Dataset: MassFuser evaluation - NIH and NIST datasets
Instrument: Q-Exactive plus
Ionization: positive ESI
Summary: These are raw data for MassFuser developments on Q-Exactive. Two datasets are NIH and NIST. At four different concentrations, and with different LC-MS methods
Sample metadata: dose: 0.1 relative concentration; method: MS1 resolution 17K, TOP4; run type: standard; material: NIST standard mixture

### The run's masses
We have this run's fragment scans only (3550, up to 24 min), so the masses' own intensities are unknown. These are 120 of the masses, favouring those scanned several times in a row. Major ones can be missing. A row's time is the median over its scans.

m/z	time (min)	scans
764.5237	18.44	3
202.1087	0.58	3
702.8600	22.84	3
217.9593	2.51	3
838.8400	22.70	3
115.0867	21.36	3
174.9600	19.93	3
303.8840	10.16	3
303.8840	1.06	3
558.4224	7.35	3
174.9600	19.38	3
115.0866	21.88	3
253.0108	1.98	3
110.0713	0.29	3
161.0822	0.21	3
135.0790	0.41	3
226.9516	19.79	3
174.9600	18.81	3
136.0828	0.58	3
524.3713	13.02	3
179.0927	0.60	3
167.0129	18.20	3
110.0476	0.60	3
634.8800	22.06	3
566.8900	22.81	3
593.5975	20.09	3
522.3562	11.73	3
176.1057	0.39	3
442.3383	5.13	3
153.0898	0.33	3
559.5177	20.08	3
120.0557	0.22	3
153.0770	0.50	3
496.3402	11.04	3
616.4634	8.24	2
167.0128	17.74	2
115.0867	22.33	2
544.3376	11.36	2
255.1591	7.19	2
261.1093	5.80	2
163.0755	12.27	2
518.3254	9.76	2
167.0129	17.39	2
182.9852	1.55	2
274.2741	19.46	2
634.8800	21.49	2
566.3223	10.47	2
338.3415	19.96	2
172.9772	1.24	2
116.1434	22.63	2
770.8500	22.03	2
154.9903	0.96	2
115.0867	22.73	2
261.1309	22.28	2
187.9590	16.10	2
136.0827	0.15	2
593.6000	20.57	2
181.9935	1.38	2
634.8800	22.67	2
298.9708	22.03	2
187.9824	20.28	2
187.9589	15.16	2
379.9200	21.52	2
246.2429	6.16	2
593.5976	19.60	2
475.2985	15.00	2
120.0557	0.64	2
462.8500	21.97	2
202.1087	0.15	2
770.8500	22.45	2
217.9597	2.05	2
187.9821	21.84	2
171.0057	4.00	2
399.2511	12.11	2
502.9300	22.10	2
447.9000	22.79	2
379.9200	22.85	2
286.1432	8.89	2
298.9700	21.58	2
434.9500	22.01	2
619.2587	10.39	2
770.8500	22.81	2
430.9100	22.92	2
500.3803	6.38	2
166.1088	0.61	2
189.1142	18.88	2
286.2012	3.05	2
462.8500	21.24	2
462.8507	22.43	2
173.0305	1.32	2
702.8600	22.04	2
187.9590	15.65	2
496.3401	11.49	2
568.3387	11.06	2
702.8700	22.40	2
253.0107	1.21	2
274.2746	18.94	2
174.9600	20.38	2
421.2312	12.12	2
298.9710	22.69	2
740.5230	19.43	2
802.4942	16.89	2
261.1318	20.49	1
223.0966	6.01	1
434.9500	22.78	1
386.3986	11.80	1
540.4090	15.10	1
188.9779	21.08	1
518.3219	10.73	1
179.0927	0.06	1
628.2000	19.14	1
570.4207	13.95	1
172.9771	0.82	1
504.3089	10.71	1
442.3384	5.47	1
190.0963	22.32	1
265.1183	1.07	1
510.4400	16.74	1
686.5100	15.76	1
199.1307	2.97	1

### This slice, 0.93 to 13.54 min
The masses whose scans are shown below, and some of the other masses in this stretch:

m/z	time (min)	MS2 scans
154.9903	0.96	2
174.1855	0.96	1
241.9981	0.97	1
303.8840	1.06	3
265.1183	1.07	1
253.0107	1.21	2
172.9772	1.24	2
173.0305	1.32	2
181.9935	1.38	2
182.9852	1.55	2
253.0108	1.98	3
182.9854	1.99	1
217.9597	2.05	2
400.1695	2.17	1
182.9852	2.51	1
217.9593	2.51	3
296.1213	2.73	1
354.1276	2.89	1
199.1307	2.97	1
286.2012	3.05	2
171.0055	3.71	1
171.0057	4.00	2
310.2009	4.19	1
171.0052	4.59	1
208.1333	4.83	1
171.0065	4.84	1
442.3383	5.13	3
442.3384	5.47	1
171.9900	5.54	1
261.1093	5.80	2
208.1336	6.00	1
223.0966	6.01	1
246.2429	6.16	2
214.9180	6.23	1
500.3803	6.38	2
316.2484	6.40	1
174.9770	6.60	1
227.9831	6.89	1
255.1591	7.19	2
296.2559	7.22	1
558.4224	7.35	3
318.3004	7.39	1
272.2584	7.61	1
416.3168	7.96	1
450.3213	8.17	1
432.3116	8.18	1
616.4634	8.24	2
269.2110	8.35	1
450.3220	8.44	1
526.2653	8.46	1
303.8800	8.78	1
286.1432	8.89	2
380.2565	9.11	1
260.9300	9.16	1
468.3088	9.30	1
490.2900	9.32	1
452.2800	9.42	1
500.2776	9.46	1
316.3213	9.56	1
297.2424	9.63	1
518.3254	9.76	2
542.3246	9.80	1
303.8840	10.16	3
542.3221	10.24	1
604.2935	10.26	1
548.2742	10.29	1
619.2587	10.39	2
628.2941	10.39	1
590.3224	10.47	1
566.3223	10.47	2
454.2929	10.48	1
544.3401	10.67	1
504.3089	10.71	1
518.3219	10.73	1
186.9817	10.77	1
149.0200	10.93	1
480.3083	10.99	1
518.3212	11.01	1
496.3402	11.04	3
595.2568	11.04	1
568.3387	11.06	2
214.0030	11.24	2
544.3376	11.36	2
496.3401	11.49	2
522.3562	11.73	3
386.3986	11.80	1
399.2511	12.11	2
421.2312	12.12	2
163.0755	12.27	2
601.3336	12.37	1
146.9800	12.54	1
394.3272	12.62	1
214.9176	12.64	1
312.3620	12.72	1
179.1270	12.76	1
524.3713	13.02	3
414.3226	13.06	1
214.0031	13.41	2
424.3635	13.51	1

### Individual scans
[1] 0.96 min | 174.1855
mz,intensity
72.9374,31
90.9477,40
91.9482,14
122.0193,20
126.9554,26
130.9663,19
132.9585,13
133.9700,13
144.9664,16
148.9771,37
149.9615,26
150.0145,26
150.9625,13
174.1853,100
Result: Tentative composition C10H24NO+. Some main peaks are unassigned, so the spectrum may be mixed.

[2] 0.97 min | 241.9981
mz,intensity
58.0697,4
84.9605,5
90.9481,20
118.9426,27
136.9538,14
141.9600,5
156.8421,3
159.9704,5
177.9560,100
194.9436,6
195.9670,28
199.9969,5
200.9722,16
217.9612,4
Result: Likely inorganic or metal-containing ion. (p = 0.80)

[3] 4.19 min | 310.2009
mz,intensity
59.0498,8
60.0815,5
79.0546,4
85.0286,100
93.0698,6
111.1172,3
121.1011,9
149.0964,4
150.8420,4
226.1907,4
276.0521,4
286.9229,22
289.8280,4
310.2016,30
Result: Ion formula C17H28NO4+; adduct and structure open. (p = 0.99).
Fragment ions:
  59.0498 C3H7O+
  60.0815 C3H10N+
  79.0546 C6H7+
  85.0286 C4H5O2+
  93.0698 C7H9+
  121.1011 C9H13+
  310.2016 C17H28NO4+ precursor

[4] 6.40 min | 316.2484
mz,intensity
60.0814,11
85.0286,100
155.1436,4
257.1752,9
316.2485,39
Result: [M+H]+ of CAR 10:0, C17H33NO4; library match, given at the level the spectrum supports.
Fragment ions:
  60.0814 C3H10N+
  85.0286 C4H5O2+
  155.1436 C10H19O+
  257.1752 C14H25O4+
  316.2485 C17H34NO4+ precursor

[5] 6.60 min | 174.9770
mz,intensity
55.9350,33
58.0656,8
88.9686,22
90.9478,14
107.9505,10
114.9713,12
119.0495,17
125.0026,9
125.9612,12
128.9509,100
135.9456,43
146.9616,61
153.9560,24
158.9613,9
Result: Likely inorganic or metal-containing ion. (p = 0.80)

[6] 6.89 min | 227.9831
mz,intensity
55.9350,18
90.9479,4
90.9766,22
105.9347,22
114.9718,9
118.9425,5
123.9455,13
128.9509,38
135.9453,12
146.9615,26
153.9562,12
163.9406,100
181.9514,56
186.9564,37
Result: Likely inorganic or metal-containing ion. (p = 0.80)

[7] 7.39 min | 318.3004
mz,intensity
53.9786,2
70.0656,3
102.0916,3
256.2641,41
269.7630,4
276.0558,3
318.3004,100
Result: Ion formula C18H40NO3+; adduct and structure open. (p = 0.98).
Fragment ions:
  70.0656 C4H8N+
  102.0916 C5H12NO+
  256.2641 C16H34NO+
  318.3004 C18H40NO3+ precursor
Candidates for C18H39NO3 [M+H]+, with the chance of each:
  0.12 N,N-bis(3-hydroxypropyl)dodecan-1-amine oxide, CCCCCCCCCCCC[N+]([O-])(CCCO)CCCO
  0.88 other

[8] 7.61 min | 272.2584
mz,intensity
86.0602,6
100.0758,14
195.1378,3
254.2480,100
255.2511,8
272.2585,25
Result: Ion C16H34NO2+, likely [M+H]+ of C16H33NO2; structure open. (p = 0.81).
Fragment ions:
  86.0602 C4H8NO+
  100.0758 C5H10NO+
  254.2480 C16H32NO+
  272.2585 C16H34NO2+ precursor
Candidates for C16H33NO2 [M+H]+, with the chance of each:
  0.11 CCCCCCCCCCCCN1CCOC(O)C1 (in silico)
  0.89 other

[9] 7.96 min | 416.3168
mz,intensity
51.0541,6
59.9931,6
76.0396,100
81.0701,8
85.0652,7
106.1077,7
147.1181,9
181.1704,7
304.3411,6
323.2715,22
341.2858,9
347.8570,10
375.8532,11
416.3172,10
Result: Likely Glycolithocholic acid, CC(CCC(=O)NCC(=O)O)C1CCC2C3CCC4CC(O)CCC4(C)C3CCC12C (C26H43NO4, [M+H-H2O]+). (p = 0.73). Likely class: Steroids and steroid derivatives. This scan alone may not settle the call.
Fragment ions:
  76.0396 C2H6NO2+
  81.0701 C6H9+
  85.0652 C5H9O+
  416.3172 C26H42NO3+ precursor
Candidates for C26H43NO4 [M+H-H2O]+, with the chance of each:
  0.73 Glycolithocholic acid, CC(CCC(=O)NCC(=O)O)C1CCC2C3CCC4CC(O)CCC4(C)C3CCC12C
  0.27 other

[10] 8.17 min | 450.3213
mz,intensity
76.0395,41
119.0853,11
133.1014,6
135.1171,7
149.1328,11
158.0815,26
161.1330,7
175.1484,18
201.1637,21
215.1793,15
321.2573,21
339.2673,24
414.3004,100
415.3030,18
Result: Glycoursodeoxycholic acid, C26H43NO5, [M+H]+, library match (level 2). SMILES CC(CCC(=O)NCC(=O)O)C1CCC2C3C(O)CC4CC(O)CCC4(C)C3CCC12C Ambiguous: glycodeoxycholic acid (CC(CCC(=O)NCC(=O)O)C1CCC2C3CCC4CC(O)CCC4(C)C3CC(O)C12C) fits too.
Fragment ions:
  76.0395 C2H6NO2+
  119.0853 C9H11+
  133.1014 C10H13+
  135.1171 C10H15+
  149.1328 C11H17+
  158.0815 C7H12NO3+
  161.1330 C12H17+
  175.1484 C13H19+
  201.1637 C15H21+
  215.1793 C16H23+
  321.2573 C24H33+
  339.2673 C24H35O+
  414.3004 C26H40NO3+

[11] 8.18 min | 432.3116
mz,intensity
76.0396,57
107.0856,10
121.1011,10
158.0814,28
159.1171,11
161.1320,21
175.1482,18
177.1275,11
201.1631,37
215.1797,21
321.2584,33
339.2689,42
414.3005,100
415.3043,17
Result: Appears at about the same time as scan 10, and the two masses fit one molecule, C26H43NO5, as [M+H]+ there and [M+H-H2O]+ here. The ion is then C26H42NO4+.
Fragment ions:
  76.0396 C2H6NO2+
  107.0856 C8H11+
  121.1011 C9H13+
  158.0814 C7H12NO3+
  159.1171 C12H15+
  161.1320 C12H17+
  175.1482 C13H19+
  177.1275 C12H17O+
  201.1631 C15H21+
  215.1797 C16H23+
  321.2584 C24H33+
  339.2689 C24H35O+
  414.3005 C26H40NO3+

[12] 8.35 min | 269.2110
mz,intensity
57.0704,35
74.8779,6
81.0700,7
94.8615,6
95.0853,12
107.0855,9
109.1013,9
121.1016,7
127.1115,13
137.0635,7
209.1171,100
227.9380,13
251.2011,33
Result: Tentative composition C16H29O3+. Some main peaks are unassigned, so the spectrum may be mixed.

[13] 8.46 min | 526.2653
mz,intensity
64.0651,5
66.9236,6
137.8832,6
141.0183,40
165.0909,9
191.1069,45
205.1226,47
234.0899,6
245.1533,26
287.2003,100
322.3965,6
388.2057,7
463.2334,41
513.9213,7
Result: Ion C26H40NO10+, likely [M+NH4]+ of C26H36O10; structure open. (p = 0.92).
Fragment ions:
  141.0183 C6H5O4+
  165.0909 C10H13O2+
  191.1069 C12H15O2+
  205.1226 C13H17O2+
  245.1533 C16H21O2+
  287.2003 C19H27O2+
  463.2334 C25H35O8+

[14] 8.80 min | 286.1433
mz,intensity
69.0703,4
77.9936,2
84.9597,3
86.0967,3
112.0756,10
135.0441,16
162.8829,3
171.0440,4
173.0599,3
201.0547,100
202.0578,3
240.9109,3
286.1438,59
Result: [M+H]+ of Piperine (C17H19NO3); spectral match. O=C(C=CC=Cc1ccc2c(c1)OCO2)N1CCCCC1.
Fragment ions:
  69.0703 C5H9+
  86.0967 C5H12N+
  112.0756 C6H10NO+
  135.0441 C8H7O2+
  171.0440 C11H7O2+
  173.0599 C11H9O2+
  201.0547 C12H9O3+
  286.1438 C17H20NO3+ precursor

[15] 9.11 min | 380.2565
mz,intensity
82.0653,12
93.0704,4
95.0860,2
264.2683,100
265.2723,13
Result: Probably SPBP 18:1;O2, C18H38NO5P, as [M+H]+.

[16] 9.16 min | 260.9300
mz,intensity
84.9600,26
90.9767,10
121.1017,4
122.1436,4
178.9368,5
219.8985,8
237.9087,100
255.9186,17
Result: Likely inorganic or metal-containing ion. (p = 0.80)

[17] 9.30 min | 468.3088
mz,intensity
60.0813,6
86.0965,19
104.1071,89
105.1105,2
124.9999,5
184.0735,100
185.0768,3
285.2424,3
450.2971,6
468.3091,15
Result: [M+H]+ of LPC 14:0, C22H46NO7P (rule-based lipid annotation).
Fragment ions:
  60.0813 C3H10N+
  86.0965 C5H12N+
  104.1071 C5H14NO+
  124.9999 C2H6O4P+
  184.0735 C5H15NO4P+
  450.2971 C22H45NO6P+
  468.3091 C22H47NO7P+ precursor

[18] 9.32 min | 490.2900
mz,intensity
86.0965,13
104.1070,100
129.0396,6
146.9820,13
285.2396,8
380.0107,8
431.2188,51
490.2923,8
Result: Appears at about the same time as scan 17, and the two masses fit one molecule, C22H46NO7P, as [M+H]+ there and [M+Na]+ here. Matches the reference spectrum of LPC 14:0: C22H46NO7P, ion [M+Na]+.
Fragment ions:
  86.0965 C5H12N+
  104.1070 C5H14NO+
  146.9820 C2H5NaO4P+
  431.2188 C19H37NaO7P+
  490.2923 C22H46NNaO7P+ precursor

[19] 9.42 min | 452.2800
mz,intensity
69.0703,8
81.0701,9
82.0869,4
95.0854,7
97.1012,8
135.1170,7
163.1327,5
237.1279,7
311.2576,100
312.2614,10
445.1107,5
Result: Ion formula C21H43NO7P+; adduct and structure open. (p = 1.00).
Fragment ions:
  69.0703 C5H9+
  81.0701 C6H9+
  95.0854 C7H11+
  97.1012 C7H13+
  135.1170 C10H15+
  163.1327 C8H19O3+
  237.1279 C17H17O+
  311.2576 C19H35O3+

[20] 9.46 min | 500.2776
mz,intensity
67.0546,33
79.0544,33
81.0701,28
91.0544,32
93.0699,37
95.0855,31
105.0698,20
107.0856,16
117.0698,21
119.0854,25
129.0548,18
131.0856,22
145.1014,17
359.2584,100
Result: Fragments are those of a lysophosphatidylethanolamine. Mass fits LPE 20:5, C25H42NO7P, as [M+H]+.
Fragment ions:
  67.0546 C5H7+
  79.0544 C6H7+
  81.0701 C6H9+
  91.0544 C7H7+
  93.0699 C7H9+
  95.0855 C7H11+
  105.0698 C8H9+
  107.0856 C8H11+
  117.0698 C9H9+
  119.0854 C9H11+
  129.0548 C6H9O3+
  131.0856 C10H11+
  145.1014 C11H13+
  359.2584 C23H35O3+

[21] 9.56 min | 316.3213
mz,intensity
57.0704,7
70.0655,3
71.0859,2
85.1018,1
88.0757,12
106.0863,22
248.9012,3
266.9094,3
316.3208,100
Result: Ion formula C19H42NO2+; adduct and structure open. (p = 1.00).
Fragment ions:
  57.0704 C4H9+
  71.0859 C5H11+
  85.1018 C6H13+
  316.3208 C19H42NO2+ precursor

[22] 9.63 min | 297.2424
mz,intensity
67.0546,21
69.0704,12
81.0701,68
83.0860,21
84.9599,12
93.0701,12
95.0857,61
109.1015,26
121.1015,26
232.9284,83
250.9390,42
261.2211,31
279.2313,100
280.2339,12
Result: Ion formula C18H33O3+; adduct and structure open. (p = 1.00).
Fragment ions:
  67.0546 C5H7+
  69.0704 C5H9+
  81.0701 C6H9+
  83.0860 C6H11+
  93.0701 C7H9+
  95.0857 C7H11+
  109.1015 C8H13+
  121.1015 C9H13+
  261.2211 C18H29O+
  279.2313 C18H31O2+

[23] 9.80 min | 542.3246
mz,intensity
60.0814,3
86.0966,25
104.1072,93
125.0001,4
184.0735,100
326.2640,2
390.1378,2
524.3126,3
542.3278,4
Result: LPC 20:5, C28H48NO7P, [M+H]+; lysophosphatidylcholine by its class-specific fragments.
Fragment ions:
  86.0966 C5H12N+
  104.1072 C5H14NO+
  125.0001 C2H6O4P+
  184.0735 C5H15NO4P+
  542.3278 C28H49NO7P+ precursor

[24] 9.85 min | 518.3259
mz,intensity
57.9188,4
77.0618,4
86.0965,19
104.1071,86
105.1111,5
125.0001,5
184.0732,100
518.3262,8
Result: lysophosphatidylcholine; LPC 18:3; C26H48NO7P; [M+H]+.
Fragment ions:
  86.0965 C5H12N+
  104.1071 C5H14NO+
  125.0001 C2H6O4P+
  184.0732 C5H15NO4P+
  518.3262 C26H49NO7P+ precursor

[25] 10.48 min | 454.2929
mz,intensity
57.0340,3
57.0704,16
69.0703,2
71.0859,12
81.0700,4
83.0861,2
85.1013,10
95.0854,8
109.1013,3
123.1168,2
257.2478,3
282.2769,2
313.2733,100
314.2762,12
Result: Level 3: LPE 16:0 | C21H44NO7P | [M+H]+.
Fragment ions:
  57.0704 C4H9+
  71.0859 C5H11+
  85.1013 C6H13+
  95.0854 C7H11+
  313.2733 C19H37O3+

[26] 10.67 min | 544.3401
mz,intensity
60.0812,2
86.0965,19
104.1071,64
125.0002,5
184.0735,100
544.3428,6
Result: lysophosphatidylcholine; LPC 20:4; C28H50NO7P; [M+H]+.
Fragment ions:
  86.0965 C5H12N+
  104.1071 C5H14NO+
  125.0002 C2H6O4P+
  184.0735 C5H15NO4P+
  544.3428 C28H51NO7P+ precursor

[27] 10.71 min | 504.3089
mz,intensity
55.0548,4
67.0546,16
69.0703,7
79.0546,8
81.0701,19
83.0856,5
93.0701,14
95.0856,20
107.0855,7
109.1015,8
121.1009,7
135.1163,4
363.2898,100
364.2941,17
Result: [M+H]+ of LPE 20:3, C25H46NO7P (rule-based lipid annotation).
Fragment ions:
  55.0548 C4H7+
  67.0546 C5H7+
  69.0703 C5H9+
  79.0546 C6H7+
  81.0701 C6H9+
  83.0856 C6H11+
  93.0701 C7H9+
  95.0856 C7H11+
  107.0855 C8H11+
  109.1015 C8H13+
  121.1009 C9H13+
  135.1163 C10H15+
  363.2898 C23H39O3+

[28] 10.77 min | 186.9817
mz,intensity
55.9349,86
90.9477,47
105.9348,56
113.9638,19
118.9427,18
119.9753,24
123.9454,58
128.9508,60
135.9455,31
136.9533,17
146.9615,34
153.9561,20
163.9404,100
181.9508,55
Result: Likely inorganic or metal-containing ion. (p = 0.80)

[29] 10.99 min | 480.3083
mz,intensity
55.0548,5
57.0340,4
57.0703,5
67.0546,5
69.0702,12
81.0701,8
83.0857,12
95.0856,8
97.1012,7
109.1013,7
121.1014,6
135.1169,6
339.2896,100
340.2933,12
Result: Fragments are those of a lysophosphatidylethanolamine. Mass fits LPE 18:1, C23H46NO7P, as [M+H]+.
Fragment ions:
  55.0548 C4H7+
  57.0340 C3H5O+
  57.0703 C4H9+
  67.0546 C5H7+
  69.0702 C5H9+
  81.0701 C6H9+
  83.0857 C6H11+
  95.0856 C7H11+
  97.1012 C7H13+
  109.1013 C8H13+
  121.1014 C9H13+
  135.1169 C10H15+
  339.2896 C21H39O3+

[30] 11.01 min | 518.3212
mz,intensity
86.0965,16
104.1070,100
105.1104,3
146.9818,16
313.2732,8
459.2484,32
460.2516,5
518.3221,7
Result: C24H50NO7P, seen as [M+Na]+: LPC 16:0.
Fragment ions:
  86.0965 C5H12N+
  104.1070 C5H14NO+
  146.9818 C2H5NaO4P+
  313.2732 C19H37O3+
  459.2484 C21H41NaO7P+
  518.3221 C24H50NNaO7P+ precursor

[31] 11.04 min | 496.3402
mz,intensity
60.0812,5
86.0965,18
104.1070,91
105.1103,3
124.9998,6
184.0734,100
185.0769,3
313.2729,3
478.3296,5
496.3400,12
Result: Elutes with scan 30, and the two masses fit one molecule, C24H50NO7P, as [M+Na]+ there and [M+H]+ here. Fragments are those of a lysophosphatidylcholine. Mass fits LPC 16:0, C24H50NO7P, as [M+H]+.
Fragment ions:
  60.0812 C3H10N+
  86.0965 C5H12N+
  104.1070 C5H14NO+
  124.9998 C2H6O4P+
  184.0734 C5H15NO4P+
  478.3296 C24H49NO6P+
  496.3400 C24H51NO7P+ precursor

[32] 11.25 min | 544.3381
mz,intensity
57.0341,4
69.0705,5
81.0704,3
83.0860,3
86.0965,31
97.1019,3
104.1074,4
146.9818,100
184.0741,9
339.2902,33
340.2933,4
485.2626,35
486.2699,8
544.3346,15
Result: Probably LPC 18:1, C26H52NO7P, as [M+Na]+. (p = 0.90).
Fragment ions:
  69.0705 C5H9+
  86.0965 C5H12N+
  104.1074 C5H14NO+
  146.9818 C2H5NaO4P+
  339.2902 C21H39O3+
  485.2626 C23H43NaO7P+
  544.3346 C26H52NNaO7P+ precursor

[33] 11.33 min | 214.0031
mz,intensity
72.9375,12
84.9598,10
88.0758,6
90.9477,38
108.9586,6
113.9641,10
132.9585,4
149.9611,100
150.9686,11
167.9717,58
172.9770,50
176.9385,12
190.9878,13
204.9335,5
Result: Likely inorganic or metal-containing ion. (p = 0.80)

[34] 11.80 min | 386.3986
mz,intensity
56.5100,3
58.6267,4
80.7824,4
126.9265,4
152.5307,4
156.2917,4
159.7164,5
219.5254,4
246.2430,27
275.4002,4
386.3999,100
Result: Ion formula C24H52NO2+; adduct and structure open. This scan alone may not settle the call.

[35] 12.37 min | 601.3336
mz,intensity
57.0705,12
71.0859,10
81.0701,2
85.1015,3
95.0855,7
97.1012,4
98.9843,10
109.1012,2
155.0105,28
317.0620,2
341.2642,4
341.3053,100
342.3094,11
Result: Probably LPI 18:0, C27H53O12P, as [M+H]+. (p = 0.72).
Fragment ions:
  57.0705 C4H9+
  71.0859 C5H11+
  95.0855 C7H11+
  98.9843 H4O4P+
  155.0105 C3H8O5P+
  341.3053 C21H41O3+

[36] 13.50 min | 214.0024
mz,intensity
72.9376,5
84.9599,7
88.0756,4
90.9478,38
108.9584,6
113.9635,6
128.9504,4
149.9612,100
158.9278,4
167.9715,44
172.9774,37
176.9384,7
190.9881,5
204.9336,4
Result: Likely inorganic or metal-containing ion. (p = 0.80)

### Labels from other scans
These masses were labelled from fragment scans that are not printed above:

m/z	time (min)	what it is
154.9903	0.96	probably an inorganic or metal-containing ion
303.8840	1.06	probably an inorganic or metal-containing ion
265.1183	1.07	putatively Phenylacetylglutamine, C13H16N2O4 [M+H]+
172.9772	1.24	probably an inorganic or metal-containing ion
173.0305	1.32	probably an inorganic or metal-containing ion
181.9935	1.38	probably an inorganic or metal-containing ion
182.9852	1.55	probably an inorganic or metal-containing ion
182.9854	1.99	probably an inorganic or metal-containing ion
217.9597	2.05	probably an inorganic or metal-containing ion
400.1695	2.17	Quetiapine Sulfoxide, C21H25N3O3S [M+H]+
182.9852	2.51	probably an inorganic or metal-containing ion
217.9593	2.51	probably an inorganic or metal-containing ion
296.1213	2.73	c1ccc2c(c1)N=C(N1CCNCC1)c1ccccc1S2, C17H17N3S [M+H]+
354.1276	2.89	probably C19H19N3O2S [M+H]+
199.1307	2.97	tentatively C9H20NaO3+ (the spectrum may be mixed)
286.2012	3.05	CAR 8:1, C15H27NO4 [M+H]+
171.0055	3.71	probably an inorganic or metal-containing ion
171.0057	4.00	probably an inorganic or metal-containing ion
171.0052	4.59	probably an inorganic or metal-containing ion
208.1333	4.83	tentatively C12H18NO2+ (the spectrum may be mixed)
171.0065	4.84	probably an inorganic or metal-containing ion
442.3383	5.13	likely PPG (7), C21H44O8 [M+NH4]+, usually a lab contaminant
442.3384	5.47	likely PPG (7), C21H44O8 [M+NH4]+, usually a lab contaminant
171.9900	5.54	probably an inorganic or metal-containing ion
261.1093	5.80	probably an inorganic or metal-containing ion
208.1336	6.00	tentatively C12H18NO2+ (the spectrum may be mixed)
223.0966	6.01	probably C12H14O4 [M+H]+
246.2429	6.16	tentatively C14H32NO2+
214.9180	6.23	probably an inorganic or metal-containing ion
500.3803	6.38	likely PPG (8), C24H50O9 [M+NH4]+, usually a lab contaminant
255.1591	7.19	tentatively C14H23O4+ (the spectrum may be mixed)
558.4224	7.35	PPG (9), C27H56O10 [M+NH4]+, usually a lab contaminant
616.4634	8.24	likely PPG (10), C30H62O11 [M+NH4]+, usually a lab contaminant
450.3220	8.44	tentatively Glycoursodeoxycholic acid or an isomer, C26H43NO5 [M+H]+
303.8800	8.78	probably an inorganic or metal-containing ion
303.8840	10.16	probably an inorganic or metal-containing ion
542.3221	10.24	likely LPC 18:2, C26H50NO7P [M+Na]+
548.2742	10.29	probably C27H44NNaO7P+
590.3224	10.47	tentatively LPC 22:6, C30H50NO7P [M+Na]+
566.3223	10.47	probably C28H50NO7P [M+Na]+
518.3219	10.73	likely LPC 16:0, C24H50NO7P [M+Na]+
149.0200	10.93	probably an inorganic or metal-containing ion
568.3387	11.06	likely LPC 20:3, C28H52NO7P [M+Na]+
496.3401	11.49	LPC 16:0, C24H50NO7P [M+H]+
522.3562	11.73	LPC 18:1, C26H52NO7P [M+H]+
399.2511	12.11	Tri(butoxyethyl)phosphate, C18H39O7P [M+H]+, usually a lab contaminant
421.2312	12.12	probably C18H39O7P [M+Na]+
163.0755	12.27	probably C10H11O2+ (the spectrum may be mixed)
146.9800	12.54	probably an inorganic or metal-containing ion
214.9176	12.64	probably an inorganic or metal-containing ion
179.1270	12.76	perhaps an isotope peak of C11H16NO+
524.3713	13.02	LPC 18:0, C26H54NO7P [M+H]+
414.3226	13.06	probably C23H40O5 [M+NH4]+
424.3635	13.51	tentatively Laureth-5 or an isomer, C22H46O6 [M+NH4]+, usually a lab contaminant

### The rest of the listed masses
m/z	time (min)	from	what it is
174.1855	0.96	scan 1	tentatively C10H24NO+ (the spectrum may be mixed)
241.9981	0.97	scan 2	probably an inorganic or metal-containing ion
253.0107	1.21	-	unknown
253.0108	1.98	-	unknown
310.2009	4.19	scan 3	C17H28NO4+
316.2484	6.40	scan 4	putatively CAR 10:0, C17H33NO4 [M+H]+
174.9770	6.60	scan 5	probably an inorganic or metal-containing ion
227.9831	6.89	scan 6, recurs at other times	probably an inorganic or metal-containing ion (perhaps background, or a peak's tail)
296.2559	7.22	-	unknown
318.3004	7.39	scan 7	C18H40NO3+
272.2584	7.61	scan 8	probably C16H33NO2 [M+H]+
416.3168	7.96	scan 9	likely Glycolithocholic acid, C26H43NO4 [M+H-H2O]+
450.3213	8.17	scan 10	putatively Glycoursodeoxycholic acid or an isomer, C26H43NO5 [M+H]+
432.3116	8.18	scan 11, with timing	probably [M+H-H2O]+ of the molecule that gives 450.3213 (putatively Glycoursodeoxycholic acid or an isomer)
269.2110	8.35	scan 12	tentatively C16H29O3+ (the spectrum may be mixed)
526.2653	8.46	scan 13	probably C26H36O10 [M+NH4]+
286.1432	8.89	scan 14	putatively Piperine, C17H19NO3 [M+H]+
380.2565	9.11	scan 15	likely SPBP 18:1;O2, C18H38NO5P [M+H]+
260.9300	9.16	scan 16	probably an inorganic or metal-containing ion
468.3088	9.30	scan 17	LPC 14:0, C22H46NO7P [M+H]+
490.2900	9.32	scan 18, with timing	probably [M+Na]+ of the molecule that gives 468.3088 (LPC 14:0)
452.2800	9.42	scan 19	C21H43NO7P+
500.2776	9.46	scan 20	LPE 20:5, C25H42NO7P [M+H]+
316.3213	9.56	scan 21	C19H42NO2+
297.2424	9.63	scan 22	C18H33O3+
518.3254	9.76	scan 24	LPC 18:3, C26H48NO7P [M+H]+
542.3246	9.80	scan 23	LPC 20:5, C28H48NO7P [M+H]+
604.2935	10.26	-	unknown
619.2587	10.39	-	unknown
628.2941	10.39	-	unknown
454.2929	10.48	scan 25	LPE 16:0, C21H44NO7P [M+H]+
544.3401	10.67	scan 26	LPC 20:4, C28H50NO7P [M+H]+
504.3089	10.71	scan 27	LPE 20:3, C25H46NO7P [M+H]+
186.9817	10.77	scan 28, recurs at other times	probably an inorganic or metal-containing ion (perhaps background, or a peak's tail)
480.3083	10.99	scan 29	LPE 18:1, C23H46NO7P [M+H]+
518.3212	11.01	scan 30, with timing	probably [M+Na]+ of the molecule that gives 496.3402 (LPC 16:0)
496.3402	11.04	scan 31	LPC 16:0, C24H50NO7P [M+H]+
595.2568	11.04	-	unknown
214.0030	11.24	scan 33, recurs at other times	probably an inorganic or metal-containing ion (perhaps background, or a peak's tail)
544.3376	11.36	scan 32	likely LPC 18:1, C26H52NO7P [M+Na]+
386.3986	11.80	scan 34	probably C24H52NO2+
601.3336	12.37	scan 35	likely LPI 18:0, C27H53O12P [M+H]+
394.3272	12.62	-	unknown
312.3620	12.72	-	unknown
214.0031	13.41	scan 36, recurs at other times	probably an inorganic or metal-containing ion (perhaps background, or a peak's tail)

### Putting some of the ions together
- At 8.17 min, 2 masses probably come from one molecule, putatively Glycoursodeoxycholic acid or an isomer (C26H43NO5): 450.3213 [M+H]+ and 432.3116 [M+H-H2O]+.
- At 9.30 min, 2 masses probably come from one molecule, LPC 14:0 (C22H46NO7P): 468.3088 [M+H]+ and 490.2900 [M+Na]+.
- At 11.04 min, 2 masses probably come from one molecule, LPC 16:0 (C24H50NO7P): 496.3402 [M+H]+ and 518.3212 [M+Na]+.